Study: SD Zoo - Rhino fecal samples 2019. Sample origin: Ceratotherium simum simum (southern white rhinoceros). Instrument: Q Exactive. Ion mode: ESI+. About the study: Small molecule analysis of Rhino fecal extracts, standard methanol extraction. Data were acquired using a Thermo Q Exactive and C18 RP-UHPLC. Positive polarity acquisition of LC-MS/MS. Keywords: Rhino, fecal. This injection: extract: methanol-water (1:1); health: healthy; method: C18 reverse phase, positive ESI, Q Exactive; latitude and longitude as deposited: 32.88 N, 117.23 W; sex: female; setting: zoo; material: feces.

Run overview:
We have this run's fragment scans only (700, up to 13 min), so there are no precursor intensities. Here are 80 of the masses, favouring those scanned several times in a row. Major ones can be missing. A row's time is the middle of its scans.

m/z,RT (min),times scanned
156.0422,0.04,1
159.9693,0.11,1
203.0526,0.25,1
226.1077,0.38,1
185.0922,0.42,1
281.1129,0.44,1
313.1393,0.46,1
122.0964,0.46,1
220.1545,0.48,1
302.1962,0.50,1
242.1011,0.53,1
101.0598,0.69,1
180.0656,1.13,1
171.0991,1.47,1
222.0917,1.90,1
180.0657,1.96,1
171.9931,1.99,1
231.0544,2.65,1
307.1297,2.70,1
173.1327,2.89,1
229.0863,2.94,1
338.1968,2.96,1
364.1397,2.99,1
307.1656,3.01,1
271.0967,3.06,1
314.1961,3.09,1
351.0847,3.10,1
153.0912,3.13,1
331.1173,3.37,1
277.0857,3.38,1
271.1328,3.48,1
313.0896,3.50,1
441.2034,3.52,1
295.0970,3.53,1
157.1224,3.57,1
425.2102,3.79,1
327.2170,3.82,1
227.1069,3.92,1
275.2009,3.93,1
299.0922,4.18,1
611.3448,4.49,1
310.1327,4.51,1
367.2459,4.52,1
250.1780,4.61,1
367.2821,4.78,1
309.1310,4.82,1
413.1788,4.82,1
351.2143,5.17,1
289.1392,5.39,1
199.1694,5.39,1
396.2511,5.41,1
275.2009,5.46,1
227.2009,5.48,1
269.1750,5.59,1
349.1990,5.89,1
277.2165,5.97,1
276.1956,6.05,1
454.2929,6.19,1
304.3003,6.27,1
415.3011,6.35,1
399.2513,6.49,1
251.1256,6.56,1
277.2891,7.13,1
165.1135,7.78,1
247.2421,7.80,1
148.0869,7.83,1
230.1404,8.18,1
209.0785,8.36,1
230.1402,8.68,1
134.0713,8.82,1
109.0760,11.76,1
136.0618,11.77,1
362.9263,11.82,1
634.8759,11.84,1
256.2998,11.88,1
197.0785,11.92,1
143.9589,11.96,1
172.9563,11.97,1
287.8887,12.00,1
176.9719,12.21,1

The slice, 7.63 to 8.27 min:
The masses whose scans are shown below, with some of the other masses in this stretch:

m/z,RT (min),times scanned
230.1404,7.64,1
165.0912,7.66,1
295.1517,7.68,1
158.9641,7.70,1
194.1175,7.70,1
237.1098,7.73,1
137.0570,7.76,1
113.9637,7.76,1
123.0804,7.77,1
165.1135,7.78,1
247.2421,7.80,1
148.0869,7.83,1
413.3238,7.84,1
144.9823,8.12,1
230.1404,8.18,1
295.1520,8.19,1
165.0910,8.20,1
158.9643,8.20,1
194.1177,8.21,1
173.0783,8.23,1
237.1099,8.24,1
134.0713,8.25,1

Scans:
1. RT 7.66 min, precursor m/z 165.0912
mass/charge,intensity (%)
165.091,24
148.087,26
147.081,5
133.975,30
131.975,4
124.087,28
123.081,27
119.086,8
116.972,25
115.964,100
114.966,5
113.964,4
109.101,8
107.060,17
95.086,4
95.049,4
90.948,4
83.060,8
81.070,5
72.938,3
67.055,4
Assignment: Likely formula C10H12O2 ([M+H]+, ion C10H13O2+). Much of the strong signal is not assigned to this ion.

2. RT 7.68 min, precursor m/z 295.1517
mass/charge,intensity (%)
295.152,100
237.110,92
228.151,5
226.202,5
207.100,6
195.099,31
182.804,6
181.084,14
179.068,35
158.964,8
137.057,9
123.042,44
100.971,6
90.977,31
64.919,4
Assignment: Likely formula C14H24O5 ([M+Na]+, ion C14H24NaO5+). Estimated probability 0.81.
Possible structures for C14H24O5 [M+Na]+ (probability):
- CC(CC1COC(C)(C)O1)C1OC(C)(C)OC1C=O (0.10)
- CC=CC1OC(C)(C)OC1C(O)C1COC(C)(C)O1 (0.05)
- something else (0.85)
Peaks:
- m/z 123.042 C5H8NaO2+
- m/z 137.057 C6H10NaO2+
- m/z 179.068 C8H12NaO3+
- m/z 181.084 C8H14NaO3+
- m/z 195.099 C9H16NaO3+
- m/z 237.110 C11H18NaO4+ (C3H6O lost)
- m/z 295.152 C14H24NaO5+ precursor

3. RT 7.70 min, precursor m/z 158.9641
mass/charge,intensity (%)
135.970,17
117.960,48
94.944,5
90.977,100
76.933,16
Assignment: Reads as salt cluster ion. Estimated probability 0.80.

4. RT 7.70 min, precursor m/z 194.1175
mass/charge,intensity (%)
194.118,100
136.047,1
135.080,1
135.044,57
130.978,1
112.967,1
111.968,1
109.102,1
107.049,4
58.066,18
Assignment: Tentatively (4-carboxyphenyl)methyl-trimethylazanium, C[N+](C)(C)Cc1ccc(C(=O)O)cc1 (C11H16NO2, [M]+). Estimated probability 0.58.
Possible structures for C11H16NO2 [M]+ (probability):
- (4-carboxyphenyl)methyl-trimethylazanium, C[N+](C)(C)Cc1ccc(C(=O)O)cc1 (0.58)
- (3-carboxyphenyl)methyl-trimethylazanium, C[N+](C)(C)Cc1cccc(C(=O)O)c1 (0.06)
- something else (0.36)
Peaks:
- m/z 58.066 C3H8N+
- m/z 107.049 C7H7O+ (C4H9NO lost)
- m/z 135.044 C8H7O2+ (C3H9N lost)
- m/z 194.118 C11H16NO2+ precursor

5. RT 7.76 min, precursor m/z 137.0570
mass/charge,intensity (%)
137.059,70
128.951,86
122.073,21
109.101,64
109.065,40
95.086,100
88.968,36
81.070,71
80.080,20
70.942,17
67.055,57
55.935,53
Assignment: Ion formula probably C6H10NaO2+. May be an in-source fragment.

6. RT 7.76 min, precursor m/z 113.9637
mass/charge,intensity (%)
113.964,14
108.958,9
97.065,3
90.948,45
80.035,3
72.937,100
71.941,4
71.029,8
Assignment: Likely iron adduct ion: FeC2H4NO+. Estimated probability 0.97.

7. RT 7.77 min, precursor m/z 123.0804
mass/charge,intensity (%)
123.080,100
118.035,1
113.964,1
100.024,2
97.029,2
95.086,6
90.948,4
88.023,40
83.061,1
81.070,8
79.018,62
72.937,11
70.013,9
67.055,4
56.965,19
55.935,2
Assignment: Likely formula C8H10O ([M+H]+, ion C8H11O+).

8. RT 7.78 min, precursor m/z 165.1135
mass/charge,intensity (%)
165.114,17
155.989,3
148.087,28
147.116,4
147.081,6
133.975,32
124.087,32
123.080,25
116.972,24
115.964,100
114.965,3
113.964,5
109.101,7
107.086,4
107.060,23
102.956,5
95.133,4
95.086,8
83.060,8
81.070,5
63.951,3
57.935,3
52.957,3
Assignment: Ion formula probably C8H13N4+.

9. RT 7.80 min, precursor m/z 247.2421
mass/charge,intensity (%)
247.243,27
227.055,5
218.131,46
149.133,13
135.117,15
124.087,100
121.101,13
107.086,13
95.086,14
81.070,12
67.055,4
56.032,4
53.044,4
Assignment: The ion is C18H31+. A better scan would help confirm this. Much of the strong signal is not assigned to this ion.

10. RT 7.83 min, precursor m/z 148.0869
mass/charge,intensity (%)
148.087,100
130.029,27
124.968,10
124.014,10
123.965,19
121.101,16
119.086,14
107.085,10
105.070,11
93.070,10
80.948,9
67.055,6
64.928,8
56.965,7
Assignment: Ion formula probably C8H10N3+. A better scan would help confirm this.

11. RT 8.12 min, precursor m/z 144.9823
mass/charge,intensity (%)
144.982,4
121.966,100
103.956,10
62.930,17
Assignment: Reads as inorganic or metal-containing ion. Estimated probability 0.80.

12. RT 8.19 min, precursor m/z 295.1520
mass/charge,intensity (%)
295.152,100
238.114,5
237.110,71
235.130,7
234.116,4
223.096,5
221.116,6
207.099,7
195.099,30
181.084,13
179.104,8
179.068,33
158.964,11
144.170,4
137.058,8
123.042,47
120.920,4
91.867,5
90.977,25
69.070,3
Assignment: Ion formula probably C14H24NaO5+. Estimated probability 0.58.
Peaks:
- m/z 69.070 C5H9+
- m/z 123.042 C5H8NaO2+
- m/z 137.058 C6H10NaO2+
- m/z 179.068 C8H12NaO3+
- m/z 179.104 C9H16NaO2+
- m/z 181.084 C8H14NaO3+
- m/z 195.099 C9H16NaO3+
- m/z 207.099 C10H16NaO3+ (C4H8O2 lost)
- m/z 221.116 C11H18NaO3+ (C3H6O2 lost)
- m/z 235.130 C12H20NaO3+ (C2H4O2 lost)
- m/z 237.110 C11H18NaO4+ (C3H6O lost)
- m/z 295.152 C14H24NaO5+ precursor

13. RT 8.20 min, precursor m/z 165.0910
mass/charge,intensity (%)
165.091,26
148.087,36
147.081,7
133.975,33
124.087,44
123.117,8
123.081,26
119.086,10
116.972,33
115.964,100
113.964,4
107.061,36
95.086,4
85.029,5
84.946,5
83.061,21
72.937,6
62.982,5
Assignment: Likely formula C10H12O2 ([M+H]+, ion C10H13O2+). Much of the strong signal is not assigned to this ion.

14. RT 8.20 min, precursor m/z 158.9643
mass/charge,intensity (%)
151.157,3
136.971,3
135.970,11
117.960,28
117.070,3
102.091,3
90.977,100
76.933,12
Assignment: Reads as salt cluster ion. Estimated probability 0.80.

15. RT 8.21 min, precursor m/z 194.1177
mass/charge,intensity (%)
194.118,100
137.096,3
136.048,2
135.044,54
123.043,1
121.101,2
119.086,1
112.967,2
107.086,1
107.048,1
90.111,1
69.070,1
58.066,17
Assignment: Tentatively (4-carboxyphenyl)methyl-trimethylazanium, C[N+](C)(C)Cc1ccc(C(=O)O)cc1 (C11H16NO2, [M]+). Estimated probability 0.57.
Possible structures for C11H16NO2 [M]+ (probability):
- (4-carboxyphenyl)methyl-trimethylazanium, C[N+](C)(C)Cc1ccc(C(=O)O)cc1 (0.57)
- (3-carboxyphenyl)methyl-trimethylazanium, C[N+](C)(C)Cc1cccc(C(=O)O)c1 (0.06)
- something else (0.37)
Peaks:
- m/z 58.066 C3H8N+
- m/z 121.101 C9H13+ (C2H3NO2 lost)
- m/z 135.044 C8H7O2+ (C3H9N lost)
- m/z 137.096 C9H13O+ (C2H3NO lost)
- m/z 194.118 C11H16NO2+ precursor

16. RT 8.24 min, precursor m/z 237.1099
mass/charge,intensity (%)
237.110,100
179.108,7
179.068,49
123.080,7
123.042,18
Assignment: Likely formula C11H18O4 ([M+Na]+, ion C11H18NaO4+). Estimated probability 0.82.
Peaks:
- m/z 123.042 C5H8NaO2+
- m/z 123.080 C8H11O+
- m/z 179.068 C8H12NaO3+ (C3H6O lost)
- m/z 179.108 C11H15O2+
- m/z 237.110 C11H18NaO4+ precursor

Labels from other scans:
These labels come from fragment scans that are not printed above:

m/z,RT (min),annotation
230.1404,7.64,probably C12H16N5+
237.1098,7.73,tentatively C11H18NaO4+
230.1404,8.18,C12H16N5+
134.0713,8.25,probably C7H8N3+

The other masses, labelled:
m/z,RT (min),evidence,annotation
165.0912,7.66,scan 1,probably C10H12O2 [M+H]+ (the spectrum may be mixed)
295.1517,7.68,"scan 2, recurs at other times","probably C14H24O5 [M+Na]+ (perhaps background, or a peak's tail)"
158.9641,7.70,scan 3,probably a salt cluster ion
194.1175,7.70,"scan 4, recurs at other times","tentatively (4-carboxyphenyl)methyl-trimethylazanium, C11H16NO2 [M]+, usually a lab contaminant (perhaps background, or a peak's tail)"
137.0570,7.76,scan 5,tentatively C6H10NaO2+
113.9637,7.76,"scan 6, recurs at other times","probably an iron adduct ion (perhaps background, or a peak's tail)"
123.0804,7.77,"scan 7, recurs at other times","probably C8H10O [M+H]+ (perhaps background, or a peak's tail)"
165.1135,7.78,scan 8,tentatively C8H13N4+
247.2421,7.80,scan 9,probably C18H31+ (the spectrum may be mixed)
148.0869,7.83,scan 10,tentatively C8H10N3+
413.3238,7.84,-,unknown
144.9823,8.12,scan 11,probably an inorganic or metal-containing ion
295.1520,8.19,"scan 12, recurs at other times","tentatively C14H24NaO5+ (perhaps background, or a peak's tail)"
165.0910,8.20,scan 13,probably C10H12O2 [M+H]+ (the spectrum may be mixed)
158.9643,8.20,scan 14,probably a salt cluster ion
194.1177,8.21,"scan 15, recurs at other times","tentatively (4-carboxyphenyl)methyl-trimethylazanium, C11H16NO2 [M]+, usually a lab contaminant (perhaps background, or a peak's tail)"
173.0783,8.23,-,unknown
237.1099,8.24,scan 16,probably C11H18O4 [M+Na]+